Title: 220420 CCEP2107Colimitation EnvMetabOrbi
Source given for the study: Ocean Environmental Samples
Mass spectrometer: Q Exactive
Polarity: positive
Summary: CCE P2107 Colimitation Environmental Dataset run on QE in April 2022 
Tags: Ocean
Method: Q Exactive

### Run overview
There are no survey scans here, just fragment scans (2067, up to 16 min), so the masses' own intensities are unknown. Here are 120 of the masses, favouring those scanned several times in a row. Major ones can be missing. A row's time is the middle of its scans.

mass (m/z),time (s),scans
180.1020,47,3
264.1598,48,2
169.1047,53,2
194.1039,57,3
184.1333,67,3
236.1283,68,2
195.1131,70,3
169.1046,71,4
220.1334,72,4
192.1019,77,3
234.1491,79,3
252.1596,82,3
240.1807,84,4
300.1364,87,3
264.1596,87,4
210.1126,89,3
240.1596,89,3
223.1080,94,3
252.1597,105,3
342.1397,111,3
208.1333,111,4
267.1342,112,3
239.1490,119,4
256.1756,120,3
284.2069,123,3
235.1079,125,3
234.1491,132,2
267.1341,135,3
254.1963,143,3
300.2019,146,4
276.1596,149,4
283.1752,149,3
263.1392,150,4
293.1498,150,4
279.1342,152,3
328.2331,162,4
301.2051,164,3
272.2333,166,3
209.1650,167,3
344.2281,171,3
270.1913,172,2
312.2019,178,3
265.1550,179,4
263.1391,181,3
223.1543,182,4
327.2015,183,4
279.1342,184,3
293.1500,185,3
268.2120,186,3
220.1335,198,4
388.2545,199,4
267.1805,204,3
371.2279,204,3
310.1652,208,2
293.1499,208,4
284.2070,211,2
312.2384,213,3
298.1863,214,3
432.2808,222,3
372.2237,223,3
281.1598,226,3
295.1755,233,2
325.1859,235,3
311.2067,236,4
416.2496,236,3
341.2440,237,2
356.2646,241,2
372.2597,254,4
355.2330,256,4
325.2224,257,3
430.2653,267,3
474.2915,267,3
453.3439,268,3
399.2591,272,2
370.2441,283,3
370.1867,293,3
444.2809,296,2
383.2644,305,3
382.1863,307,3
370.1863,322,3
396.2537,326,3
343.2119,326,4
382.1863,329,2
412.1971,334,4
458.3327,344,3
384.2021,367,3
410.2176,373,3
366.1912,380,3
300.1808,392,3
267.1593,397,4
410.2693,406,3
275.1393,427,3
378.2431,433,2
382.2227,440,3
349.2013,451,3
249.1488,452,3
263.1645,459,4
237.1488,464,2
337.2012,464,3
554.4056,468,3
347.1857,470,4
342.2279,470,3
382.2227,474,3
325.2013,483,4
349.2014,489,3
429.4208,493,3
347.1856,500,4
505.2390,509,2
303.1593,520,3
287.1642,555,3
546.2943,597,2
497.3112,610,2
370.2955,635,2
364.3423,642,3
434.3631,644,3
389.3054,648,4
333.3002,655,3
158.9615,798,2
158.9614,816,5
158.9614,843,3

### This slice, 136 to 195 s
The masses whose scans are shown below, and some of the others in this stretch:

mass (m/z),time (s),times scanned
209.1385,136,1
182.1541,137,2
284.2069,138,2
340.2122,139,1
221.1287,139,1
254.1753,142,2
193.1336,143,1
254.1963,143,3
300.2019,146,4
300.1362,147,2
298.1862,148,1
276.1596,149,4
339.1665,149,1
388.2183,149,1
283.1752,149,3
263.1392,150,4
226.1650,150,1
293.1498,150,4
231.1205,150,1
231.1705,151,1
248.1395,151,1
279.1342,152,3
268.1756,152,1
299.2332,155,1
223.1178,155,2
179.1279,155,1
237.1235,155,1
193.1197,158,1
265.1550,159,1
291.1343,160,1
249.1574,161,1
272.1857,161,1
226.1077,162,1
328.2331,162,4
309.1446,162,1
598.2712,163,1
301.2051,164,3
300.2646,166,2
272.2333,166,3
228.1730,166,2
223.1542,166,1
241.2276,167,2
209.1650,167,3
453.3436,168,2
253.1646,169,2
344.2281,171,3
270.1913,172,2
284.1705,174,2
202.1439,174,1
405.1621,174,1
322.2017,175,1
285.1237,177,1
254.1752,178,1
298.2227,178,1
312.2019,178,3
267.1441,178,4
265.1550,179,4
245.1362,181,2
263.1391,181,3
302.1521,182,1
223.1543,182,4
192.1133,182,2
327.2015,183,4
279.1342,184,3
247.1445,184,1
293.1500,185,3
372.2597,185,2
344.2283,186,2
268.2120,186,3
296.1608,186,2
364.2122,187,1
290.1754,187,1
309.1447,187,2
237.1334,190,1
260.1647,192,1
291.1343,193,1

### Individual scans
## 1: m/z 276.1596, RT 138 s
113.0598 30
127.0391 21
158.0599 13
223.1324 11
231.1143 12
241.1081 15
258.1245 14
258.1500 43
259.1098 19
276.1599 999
Ion formula C16H22NO3+; adduct and structure open.
Assigned peaks:
113.0598 C6H9O2+
127.0391 C6H7O3+
158.0599 C10H8NO+
223.1324 C13H19O3+
258.1245 C16H18O3+•
258.1500 C16H20NO2+
276.1599 C16H22NO3+ precursor

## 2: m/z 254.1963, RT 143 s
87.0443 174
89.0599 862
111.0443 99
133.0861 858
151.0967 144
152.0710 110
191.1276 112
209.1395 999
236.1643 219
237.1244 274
Ion C11H28NO5+, likely [M+NH4]+ of C11H24O5; structure open.
Assigned peaks:
87.0443 C4H7O2+
89.0599 C4H9O2+
111.0443 C6H7O2+
133.0861 C6H13O3+
151.0967 C6H15O4+
191.1276 C9H19O4+
209.1395 C9H21O5+

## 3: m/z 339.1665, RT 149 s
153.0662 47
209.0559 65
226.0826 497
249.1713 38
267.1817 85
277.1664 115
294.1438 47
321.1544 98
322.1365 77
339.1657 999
Best ion formula, uncertain: C15H23N4O5+.
Assigned peaks:
153.0662 C7H9N2O2+
209.0559 C9H9N2O4+
226.0826 C9H12N3O4+
249.1713 C13H21N4O+
267.1817 C13H23N4O2+
277.1664 C14H21N4O2+
339.1657 C15H23N4O5+ precursor

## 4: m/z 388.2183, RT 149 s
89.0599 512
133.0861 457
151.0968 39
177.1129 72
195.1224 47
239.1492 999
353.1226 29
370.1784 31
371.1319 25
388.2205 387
Ion C15H34NO10+, likely [M+NH4]+ of C15H30O10; structure open.
Assigned peaks:
89.0599 C4H9O2+
133.0861 C6H13O3+
177.1129 C8H17O4+
195.1224 C8H19O5+
239.1492 C10H23O6+
388.2205 C15H34NO10+ precursor

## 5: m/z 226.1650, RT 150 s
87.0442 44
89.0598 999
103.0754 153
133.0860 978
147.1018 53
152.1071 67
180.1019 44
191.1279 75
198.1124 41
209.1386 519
Ion C9H24NO5+, likely [M+NH4]+ of C9H20O5; structure open. Class: Organooxygen compounds.
Structure candidates for C9H20O5 [M+NH4]+, most likely first:
COCCOCCOCCOCCO (0.45)
3-[2-[2-(2-hydroxyethoxy)ethoxy]ethoxy]propan-1-ol, OCCCOCCOCCOCCO (in silico) (0.05)
1-[2-[2-(2-hydroxyethoxy)ethoxy]ethoxy]propan-2-ol, CC(O)COCCOCCOCCO (in silico) (0.03)
something else (0.47)
Assigned peaks:
87.0442 C4H7O2+
89.0598 C4H9O2+
103.0754 C5H11O2+
133.0860 C6H13O3+
147.1018 C7H15O3+
191.1279 C9H19O4+
209.1386 C9H21O5+

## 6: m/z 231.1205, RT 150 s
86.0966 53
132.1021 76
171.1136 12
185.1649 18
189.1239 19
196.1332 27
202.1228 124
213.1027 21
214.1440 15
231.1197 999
Comes out with scan 5, and together they fit one molecule, C9H20O5, as [M+NH4]+ there and [M+Na]+ here. From this scan alone: By mass alone: 171.1136 C8H15N2O2+, 86.0966 C5H12N+. Commonly read as 86.0966 (leucine or isoleucine immonium), though other structures fit.

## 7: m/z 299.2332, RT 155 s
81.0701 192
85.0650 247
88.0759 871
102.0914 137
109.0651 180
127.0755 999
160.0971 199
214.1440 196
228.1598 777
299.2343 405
Candidate ion formulas, none certain: C16H31N2O3+, score 0.71. The first would be C16H30N2O3 as [M+H]+. Assuming C16H31N2O3+: assigned ions: 228.1598 C12H22NO3+, 214.1440 C11H20NO3+, 160.0971 C7H14NO3+, 127.0755 C7H11O2+, 109.0651 C7H9O+, 102.0914 C5H12NO+, 88.0759 C4H10NO+, 85.0650 C5H9O+, 81.0701 C6H9+.

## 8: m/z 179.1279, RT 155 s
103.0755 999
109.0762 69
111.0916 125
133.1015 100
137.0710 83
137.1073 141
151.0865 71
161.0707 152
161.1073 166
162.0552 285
Ion C8H19O4+, likely [M+H]+ of C8H18O4; structure open.
Structure candidates for C8H18O4 [M+H]+, most likely first:
2-(2-(2-ethoxyethoxy)ethoxy)ethanol, COCCOCCOCCOC (0.13)
3-[3-(2-hydroxyethoxy)propoxy]propan-1-ol, OCCCOCCCOCCO (0.04)
something else (0.83)
Assigned peaks:
103.0755 C5H11O2+

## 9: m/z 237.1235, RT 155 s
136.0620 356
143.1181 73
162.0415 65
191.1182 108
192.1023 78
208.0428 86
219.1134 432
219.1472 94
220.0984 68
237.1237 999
Best ion formula, uncertain: C12H17N2O3+.

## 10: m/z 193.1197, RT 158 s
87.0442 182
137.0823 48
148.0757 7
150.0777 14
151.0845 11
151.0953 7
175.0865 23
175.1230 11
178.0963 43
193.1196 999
Best ion formula, uncertain: C8H13N6+. This scan alone may not settle the call.

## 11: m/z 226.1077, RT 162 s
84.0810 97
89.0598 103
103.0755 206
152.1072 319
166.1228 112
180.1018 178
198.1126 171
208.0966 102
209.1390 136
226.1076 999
Ion C11H16NO4+, likely [M+H]+ of C11H15NO4; structure open.
Assigned peaks:
84.0810 C5H10N+
89.0598 C4H9O2+
103.0755 C5H11O2+
152.1072 C9H14NO+
180.1018 C10H14NO2+
198.1126 C10H16NO3+
208.0966 C11H14NO3+
226.1076 C11H16NO4+ precursor

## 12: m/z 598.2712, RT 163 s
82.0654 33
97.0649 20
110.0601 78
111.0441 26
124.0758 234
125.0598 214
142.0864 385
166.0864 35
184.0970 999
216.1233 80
Best ion formula, uncertain: C25H44NO15+.
Assigned peaks:
110.0601 C6H8NO+
124.0758 C7H10NO+
125.0598 C7H9O2+
142.0864 C7H12NO2+
184.0970 C9H14NO3+
216.1233 C10H18NO4+

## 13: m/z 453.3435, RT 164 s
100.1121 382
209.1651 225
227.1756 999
Ion formula C24H45N4O4+; adduct and structure open.
Assigned peaks:
100.1121 C6H14N+
209.1651 C12H21N2O+
227.1756 C12H23N2O2+

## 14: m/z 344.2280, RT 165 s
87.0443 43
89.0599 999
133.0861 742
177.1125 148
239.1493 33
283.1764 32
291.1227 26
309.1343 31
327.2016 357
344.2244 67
heptaethylene glycol, OCCOCCOCCOCCOCCOCCOCCO; C14H30O8, [M+NH4]+. No standard was run.
Structure candidates for C14H30O8 [M+NH4]+, most likely first:
heptaethylene glycol, OCCOCCOCCOCCOCCOCCOCCO (0.95)
something else (0.05)
Assigned peaks:
87.0443 C4H7O2+
89.0599 C4H9O2+ from *CCOCCO
133.0861 C6H13O3+ from *CCOCCOCCO
177.1125 C8H17O4+ from *CCOCCOCCOCCO
327.2016 C14H31O8+
344.2244 C14H34NO8+ precursor

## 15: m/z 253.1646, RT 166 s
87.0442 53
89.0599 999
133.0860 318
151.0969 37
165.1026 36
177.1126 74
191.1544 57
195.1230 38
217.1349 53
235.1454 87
Ion C11H25O6+, likely [M+H]+ of C11H24O6; structure open.
Assigned peaks:
87.0442 C4H7O2+
89.0599 C4H9O2+
133.0860 C6H13O3+
177.1126 C8H17O4+

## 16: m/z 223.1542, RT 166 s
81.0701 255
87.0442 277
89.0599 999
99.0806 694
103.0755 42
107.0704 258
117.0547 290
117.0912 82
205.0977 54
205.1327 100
Ion C10H23O5+, likely [M+H]+ of C10H22O5; structure open.
Structure candidates for C10H22O5 [M+H]+, most likely first:
2-ethyl-2-[2-(2-hydroxyethoxy)ethoxymethyl]propane-1,3-diol, CCC(CO)(CO)COCCOCCO (0.45)
something else (0.55)
Assigned peaks:
81.0701 C6H9+
87.0442 C4H7O2+
89.0599 C4H9O2+
99.0806 C6H11O+
103.0755 C5H11O2+
107.0704 C4H11O3+
117.0547 C5H9O3+
117.0912 C6H13O2+

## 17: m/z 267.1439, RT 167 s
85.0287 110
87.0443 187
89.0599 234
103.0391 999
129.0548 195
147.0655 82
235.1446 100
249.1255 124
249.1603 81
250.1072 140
Ion C11H23O7+, likely [M+H]+ of C11H22O7; structure open.
Assigned peaks:
85.0287 C4H5O2+
87.0443 C4H7O2+
89.0599 C4H9O2+
103.0391 C4H7O3+
129.0548 C6H9O3+
147.0655 C6H11O4+

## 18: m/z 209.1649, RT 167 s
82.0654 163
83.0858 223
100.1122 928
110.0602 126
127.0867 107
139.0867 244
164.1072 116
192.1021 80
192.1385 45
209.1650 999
Ion formula C12H21N2O+; adduct and structure open.
Assigned peaks:
82.0654 C5H8N+
83.0858 C6H11+
100.1122 C6H14N+
110.0602 C6H8NO+
127.0867 C6H11N2O+
139.0867 C7H11N2O+
164.1072 C10H14NO+
192.1385 C12H18NO+
209.1650 C12H21N2O+ precursor

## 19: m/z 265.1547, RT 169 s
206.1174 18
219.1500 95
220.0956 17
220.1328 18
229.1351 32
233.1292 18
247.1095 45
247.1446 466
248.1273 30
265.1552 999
Ion formula C14H21N2O3+; adduct and structure open.
Assigned peaks:
219.1500 C13H19N2O+
247.1446 C14H19N2O2+
265.1552 C14H21N2O3+ precursor

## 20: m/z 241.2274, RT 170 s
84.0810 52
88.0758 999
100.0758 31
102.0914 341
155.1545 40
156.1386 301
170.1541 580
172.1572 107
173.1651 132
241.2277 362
Ion formula C14H29N2O+; adduct and structure open.
Assigned peaks:
84.0810 C5H10N+
88.0758 C4H10NO+
102.0914 C5H12NO+
155.1545 C9H19N2+
156.1386 C9H18NO+
170.1541 C10H20NO+
173.1651 C9H21N2O+
241.2277 C14H29N2O+ precursor

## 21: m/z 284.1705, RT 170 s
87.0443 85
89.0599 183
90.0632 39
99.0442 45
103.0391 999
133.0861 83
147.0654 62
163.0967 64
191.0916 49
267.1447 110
Elutes with scan 17, and together they fit one molecule, C11H22O7, as [M+H]+ there and [M+NH4]+ here. The ion is then C11H26NO7+.
Assigned peaks:
87.0443 C4H7O2+
89.0599 C4H9O2+
99.0442 C5H7O2+
103.0391 C4H7O3+
133.0861 C6H13O3+
147.0654 C6H11O4+
163.0967 C7H15O4+
191.0916 C8H15O5+
267.1447 C11H23O7+

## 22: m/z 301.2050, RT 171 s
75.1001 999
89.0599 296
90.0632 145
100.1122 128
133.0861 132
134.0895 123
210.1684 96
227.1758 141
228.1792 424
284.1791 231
Neutral losses: NH3 to 284.1791. By mass alone: 100.1122 C6H14N+, 89.0599 C4H9O2+. Commonly read as 89.0599 (polyethylene glycol unit), though other structures fit.

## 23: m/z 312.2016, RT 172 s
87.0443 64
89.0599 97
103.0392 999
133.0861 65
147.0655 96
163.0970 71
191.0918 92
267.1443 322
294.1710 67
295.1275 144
Best ion formula, uncertain: C13H30NO7+.
Assigned peaks:
87.0443 C4H7O2+
89.0599 C4H9O2+
103.0392 C4H7O3+
133.0861 C6H13O3+
147.0655 C6H11O4+
163.0970 C7H15O4+
267.1443 C11H23O7+

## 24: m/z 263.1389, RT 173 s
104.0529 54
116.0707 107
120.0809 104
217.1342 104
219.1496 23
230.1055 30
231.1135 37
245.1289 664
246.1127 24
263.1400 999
Ion C14H19N2O3+, likely [M+H]+ of C14H18N2O3; structure open.
Assigned peaks:
116.0707 C5H10NO2+
120.0809 C8H10N+
217.1342 C13H17N2O+
231.1135 C13H15N2O2+
245.1289 C14H17N2O2+
263.1400 C14H19N2O3+ precursor

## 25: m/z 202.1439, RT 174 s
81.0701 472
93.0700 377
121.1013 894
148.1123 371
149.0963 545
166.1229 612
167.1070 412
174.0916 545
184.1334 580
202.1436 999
Ion C10H20NO3+, likely [M+H]+ of C10H19NO3; structure open.
Assigned peaks:
81.0701 C6H9+
93.0700 C7H9+
148.1123 C10H14N+
149.0963 C10H13O+
166.1229 C10H16NO+
167.1070 C10H15O2+
184.1334 C10H18NO2+
202.1436 C10H20NO3+ precursor

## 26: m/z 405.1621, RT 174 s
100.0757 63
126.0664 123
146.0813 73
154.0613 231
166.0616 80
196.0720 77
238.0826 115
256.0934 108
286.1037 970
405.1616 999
Candidate ion formulas, none certain: C15H25N4O9+, score 0.55. The first would be C15H24N4O9 as [M+H]+. Assuming C15H25N4O9+: assigned ions: 286.1037 C11H16N3O6+, 256.0934 C10H14N3O5+, 238.0826 C10H12N3O4+, 196.0720 C8H10N3O3+, 166.0616 C7H8N3O2+, 154.0613 C6H8N3O2+, 146.0813 C6H12NO3+, 126.0664 C5H8N3O+, 100.0757 C5H10NO+.

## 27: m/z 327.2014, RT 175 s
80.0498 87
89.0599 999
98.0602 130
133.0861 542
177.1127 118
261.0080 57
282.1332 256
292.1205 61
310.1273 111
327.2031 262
heptaethylene glycol, OCCOCCOCCOCCOCCOCCOCCO; C14H30O8, [M+H]+. No standard was run.
Structure candidates for C14H30O8 [M+H]+, most likely first:
heptaethylene glycol, OCCOCCOCCOCCOCCOCCOCCO (1.00)
something else (0.00)
Assigned peaks:
89.0599 C4H9O2+ from *CCOCCO
133.0861 C6H13O3+ from *CCOCCOCCO
177.1127 C8H17O4+ from *CCOCCOCCOCCO
327.2031 C14H31O8+ precursor

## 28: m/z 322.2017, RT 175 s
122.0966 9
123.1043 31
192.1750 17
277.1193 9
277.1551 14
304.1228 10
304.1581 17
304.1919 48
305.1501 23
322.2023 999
Best ion formula, uncertain: C18H28NO4+.
Assigned peaks:
122.0966 C8H12N+
192.1750 C13H22N+
304.1919 C18H26NO3+
322.2023 C18H28NO4+ precursor

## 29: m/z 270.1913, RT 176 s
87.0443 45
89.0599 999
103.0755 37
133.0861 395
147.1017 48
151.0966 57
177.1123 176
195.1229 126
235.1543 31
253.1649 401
Comes out with scan 15, and the two masses fit one molecule, C11H24O6, as [M+H]+ there and [M+NH4]+ here. So this ion is probably C11H28NO6+.
Structure candidates for C11H24O6 [M+NH4]+, most likely first:
CC(CO)OCCOCCOCCOCCO (in silico) (0.10)
CC(O)COCCOCCOCCOCCO (0.10)
2,5,8,11,14-Pentaoxahexadecan-16-ol, COCCOCCOCCOCCOCCO (0.07)
something else (0.73)
Assigned peaks:
87.0443 C4H7O2+
89.0599 C4H9O2+
133.0861 C6H13O3+
147.1017 C7H15O3+
151.0966 C6H15O4+
177.1123 C8H17O4+
195.1229 C8H19O5+
253.1649 C11H25O6+

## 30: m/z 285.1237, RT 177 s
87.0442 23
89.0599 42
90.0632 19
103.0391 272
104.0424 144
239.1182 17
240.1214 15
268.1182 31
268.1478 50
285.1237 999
Best ion formula, uncertain: C16H17N2O3+.
Assigned peaks:
87.0442 C4H7O2+
103.0391 C4H7O3+
239.1182 C15H15N2O+
285.1237 C16H17N2O3+ precursor

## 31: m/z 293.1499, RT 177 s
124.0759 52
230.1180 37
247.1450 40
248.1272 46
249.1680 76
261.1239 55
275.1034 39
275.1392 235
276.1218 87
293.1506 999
Ion formula C15H21N2O4+; adduct and structure open.
Assigned peaks:
124.0759 C7H10NO+
230.1180 C14H16NO2+
247.1450 C14H19N2O2+
261.1239 C14H17N2O3+
275.1392 C15H19N2O3+
293.1506 C15H21N2O4+ precursor

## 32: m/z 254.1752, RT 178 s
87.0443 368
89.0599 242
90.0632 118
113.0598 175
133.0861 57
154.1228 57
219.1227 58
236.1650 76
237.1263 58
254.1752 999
Ion formula C14H24NO3+; adduct and structure open.
Assigned peaks:
87.0443 C4H7O2+
113.0598 C6H9O2+
154.1228 C9H16NO+
236.1650 C14H22NO2+
254.1752 C14H24NO3+ precursor

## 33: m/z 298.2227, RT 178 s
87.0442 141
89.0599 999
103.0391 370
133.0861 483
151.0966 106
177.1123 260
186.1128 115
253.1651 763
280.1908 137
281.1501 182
Ion C13H32NO6+, likely [M+NH4]+ of C13H28O6; structure open.
Assigned peaks:
87.0442 C4H7O2+
89.0599 C4H9O2+
103.0391 C4H7O3+
133.0861 C6H13O3+
151.0966 C6H15O4+
253.1651 C11H25O6+

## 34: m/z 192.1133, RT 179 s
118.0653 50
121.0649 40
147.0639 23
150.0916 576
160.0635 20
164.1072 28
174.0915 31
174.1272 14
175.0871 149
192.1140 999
Ion C10H14N3O+, likely [M+H]+ of C10H13N3O; structure open.
Structure candidates for C10H13N3O [M+H]+, most likely first:
5-(4-methoxyphenyl)-4,5-dihydro-1H-imidazol-2-amine, COc1ccc(C2CN=C(N)N2)cc1 (0.23)
5-(3-methoxyphenyl)-4,5-dihydro-1H-imidazol-2-amine, COc1cccc(C2CN=C(N)N2)c1 (0.03)
something else (0.74)
Assigned peaks:
118.0653 C8H8N+
121.0649 C8H9O+
150.0916 C9H12NO+
175.0871 C10H11N2O+
192.1140 C10H14N3O+ precursor

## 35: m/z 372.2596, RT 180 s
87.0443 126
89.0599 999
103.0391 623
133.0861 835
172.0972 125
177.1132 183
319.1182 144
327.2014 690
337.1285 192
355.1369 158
Ion C16H38NO8+, likely [M+NH4]+ of C16H34O8; structure open.
Structure candidates for C16H34O8 [M+NH4]+, most likely first:
CCOCCOCCOCCOCCOCCOCCOCCO (0.13)
something else (0.87)
Assigned peaks:
87.0443 C4H7O2+
89.0599 C4H9O2+
103.0391 C4H7O3+
133.0861 C6H13O3+
172.0972 C8H14NO3+
177.1132 C8H17O4+
327.2014 C14H31O8+

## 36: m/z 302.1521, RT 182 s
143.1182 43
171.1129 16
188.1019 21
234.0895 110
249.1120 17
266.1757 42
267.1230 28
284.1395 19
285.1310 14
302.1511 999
Neutral losses: HCl to 266.1757, C5H8 to 234.0895. By mass alone: 171.1129 C8H15N2O2+, 143.1182 C7H15N2O+.

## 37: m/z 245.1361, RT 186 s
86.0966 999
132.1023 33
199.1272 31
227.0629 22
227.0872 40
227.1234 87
By mass alone: 86.0966 C5H12N+. Commonly read as 86.0966 (leucine or isoleucine immonium), though other structures fit.

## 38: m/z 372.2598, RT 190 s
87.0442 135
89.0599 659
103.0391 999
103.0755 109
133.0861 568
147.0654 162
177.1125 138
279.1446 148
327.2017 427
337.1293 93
Ion C16H38NO8+, likely [M+NH4]+ of C16H34O8; structure open.
Assigned peaks:
87.0442 C4H7O2+
89.0599 C4H9O2+
103.0391 C4H7O3+
103.0755 C5H11O2+
133.0861 C6H13O3+
147.0654 C6H11O4+
177.1125 C8H17O4+
327.2017 C14H31O8+

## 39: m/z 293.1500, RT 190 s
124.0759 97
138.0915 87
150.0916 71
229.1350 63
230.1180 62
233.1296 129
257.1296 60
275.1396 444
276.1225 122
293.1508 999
Ion formula C15H21N2O4+; adduct and structure open.
Assigned peaks:
124.0759 C7H10NO+
138.0915 C8H12NO+
150.0916 C9H12NO+
230.1180 C14H16NO2+
233.1296 C13H17N2O2+
257.1296 C15H17N2O2+
275.1396 C15H19N2O3+
276.1225 C15H18NO4+
293.1508 C15H21N2O4+ precursor

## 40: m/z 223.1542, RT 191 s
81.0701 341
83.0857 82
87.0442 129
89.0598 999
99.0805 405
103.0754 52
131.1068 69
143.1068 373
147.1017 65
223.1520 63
Ion formula C10H23O5+; adduct and structure open.
Assigned peaks:
81.0701 C6H9+
83.0857 C6H11+
87.0442 C4H7O2+
89.0598 C4H9O2+
99.0805 C6H11O+
103.0754 C5H11O2+
131.1068 C7H15O2+
143.1068 C8H15O2+
147.1017 C7H15O3+
223.1520 C10H23O5+ precursor

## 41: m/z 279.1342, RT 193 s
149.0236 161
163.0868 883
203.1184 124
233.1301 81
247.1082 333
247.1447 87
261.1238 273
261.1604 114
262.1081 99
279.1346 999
Best ion formula, uncertain: C14H19N2O4+.
Assigned peaks:
149.0236 C8H5O3+
163.0868 C9H11N2O+
203.1184 C12H15N2O+
247.1082 C13H15N2O3+
261.1238 C14H17N2O3+
262.1081 C14H16NO4+
279.1346 C14H19N2O4+ precursor

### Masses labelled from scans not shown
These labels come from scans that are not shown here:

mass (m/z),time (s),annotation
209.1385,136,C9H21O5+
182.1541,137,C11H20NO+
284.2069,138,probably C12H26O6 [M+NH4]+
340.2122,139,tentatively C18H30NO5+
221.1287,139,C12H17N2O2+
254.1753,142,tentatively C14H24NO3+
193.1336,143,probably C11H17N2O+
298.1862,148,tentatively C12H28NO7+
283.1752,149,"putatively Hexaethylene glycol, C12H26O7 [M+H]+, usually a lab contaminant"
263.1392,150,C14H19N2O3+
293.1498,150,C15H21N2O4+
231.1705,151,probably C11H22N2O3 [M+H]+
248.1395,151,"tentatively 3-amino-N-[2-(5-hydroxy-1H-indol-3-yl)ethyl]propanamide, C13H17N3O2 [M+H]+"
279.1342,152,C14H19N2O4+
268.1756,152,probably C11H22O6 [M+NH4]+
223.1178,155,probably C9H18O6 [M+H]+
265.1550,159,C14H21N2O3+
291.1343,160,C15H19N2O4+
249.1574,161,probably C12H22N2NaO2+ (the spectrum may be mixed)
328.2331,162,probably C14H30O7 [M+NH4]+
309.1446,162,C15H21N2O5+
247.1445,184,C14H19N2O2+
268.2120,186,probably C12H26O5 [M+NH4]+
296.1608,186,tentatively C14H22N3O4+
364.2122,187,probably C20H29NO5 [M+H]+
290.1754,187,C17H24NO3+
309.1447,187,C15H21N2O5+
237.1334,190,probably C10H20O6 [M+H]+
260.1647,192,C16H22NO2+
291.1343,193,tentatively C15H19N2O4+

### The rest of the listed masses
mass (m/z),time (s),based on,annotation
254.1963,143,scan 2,probably C11H24O5 [M+NH4]+
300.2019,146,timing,"probably [M+NH4]+ of the molecule that gives 283.1752 (putatively Hexaethylene glycol), usually a lab contaminant"
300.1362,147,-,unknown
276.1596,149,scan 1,C16H22NO3+
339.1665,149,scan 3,tentatively C15H23N4O5+
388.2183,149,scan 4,probably C15H30O10 [M+NH4]+
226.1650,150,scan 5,"probably C9H20O5 [M+NH4]+, in a PEG-type series, so probably a contaminant"
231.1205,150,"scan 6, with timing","probably [M+Na]+ of the molecule that gives 226.1650 (C9H20O5), in a PEG-type series, so probably a contaminant"
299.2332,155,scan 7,unknown
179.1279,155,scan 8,"probably C8H18O4 [M+H]+, in a PEG-type series, so probably a contaminant"
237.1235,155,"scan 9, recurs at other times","tentatively C12H17N2O3+ (perhaps background, or a peak's tail)"
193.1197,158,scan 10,tentatively C8H13N6+
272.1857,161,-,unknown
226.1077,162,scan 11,probably C11H15NO4 [M+H]+
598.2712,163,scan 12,tentatively C25H44NO15+
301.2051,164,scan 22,unknown
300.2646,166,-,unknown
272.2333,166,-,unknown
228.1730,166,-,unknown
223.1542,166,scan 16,"probably C10H22O5 [M+H]+, in a PEG-type series, so probably a contaminant"
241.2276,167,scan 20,C14H29N2O+
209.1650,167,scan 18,C12H21N2O+
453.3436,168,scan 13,C24H45N4O4+
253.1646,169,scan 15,probably C11H24O6 [M+H]+
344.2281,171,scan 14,"heptaethylene glycol, C14H30O8 [M+NH4]+, usually a lab contaminant"
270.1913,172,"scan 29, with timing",probably [M+NH4]+ of the molecule that gives 253.1646 (C11H24O6)
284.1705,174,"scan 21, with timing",probably [M+NH4]+ of the molecule that gives 267.1441 (C11H22O7)
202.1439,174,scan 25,probably C10H19NO3 [M+H]+
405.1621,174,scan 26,unknown
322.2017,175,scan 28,tentatively C18H28NO4+
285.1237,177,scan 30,tentatively C16H17N2O3+
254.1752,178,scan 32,C14H24NO3+
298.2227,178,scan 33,probably C13H28O6 [M+NH4]+
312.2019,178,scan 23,tentatively C13H30NO7+
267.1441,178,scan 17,probably C11H22O7 [M+H]+
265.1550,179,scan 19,C14H21N2O3+
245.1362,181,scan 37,unknown
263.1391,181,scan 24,probably C14H18N2O3 [M+H]+
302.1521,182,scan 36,unknown
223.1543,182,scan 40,"C10H23O5+, in a PEG-type series, so probably a contaminant"
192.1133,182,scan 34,probably C10H13N3O [M+H]+
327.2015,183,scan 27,"heptaethylene glycol, C14H30O8 [M+H]+, usually a lab contaminant"
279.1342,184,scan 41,tentatively C14H19N2O4+
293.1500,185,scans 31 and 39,C15H21N2O4+
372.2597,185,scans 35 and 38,probably C16H34O8 [M+NH4]+
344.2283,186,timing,"probably [M+NH4]+ of the molecule that gives 327.2015 (heptaethylene glycol), usually a lab contaminant"

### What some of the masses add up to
- At 149 s, 2 masses probably come from one molecule, putatively Hexaethylene glycol (C12H26O7), usually a lab contaminant: 283.1752 [M+H]+ and 300.2019 [M+NH4]+.
- At 150 s, 2 masses probably come from one molecule, C9H20O5, in a PEG-type series, so probably a contaminant: 226.1650 [M+NH4]+ and 231.1205 [M+Na]+.
- At 169 s, 2 masses probably come from one molecule, C11H24O6: 253.1646 [M+H]+ and 270.1913 [M+NH4]+.
- At 178 s, 2 masses probably come from one molecule, C11H22O7: 267.1441 [M+H]+ and 284.1705 [M+NH4]+.
- At 183 s, 2 masses probably come from one molecule, heptaethylene glycol (C14H30O8), usually a lab contaminant: 327.2015 [M+H]+ and 344.2283 [M+NH4]+.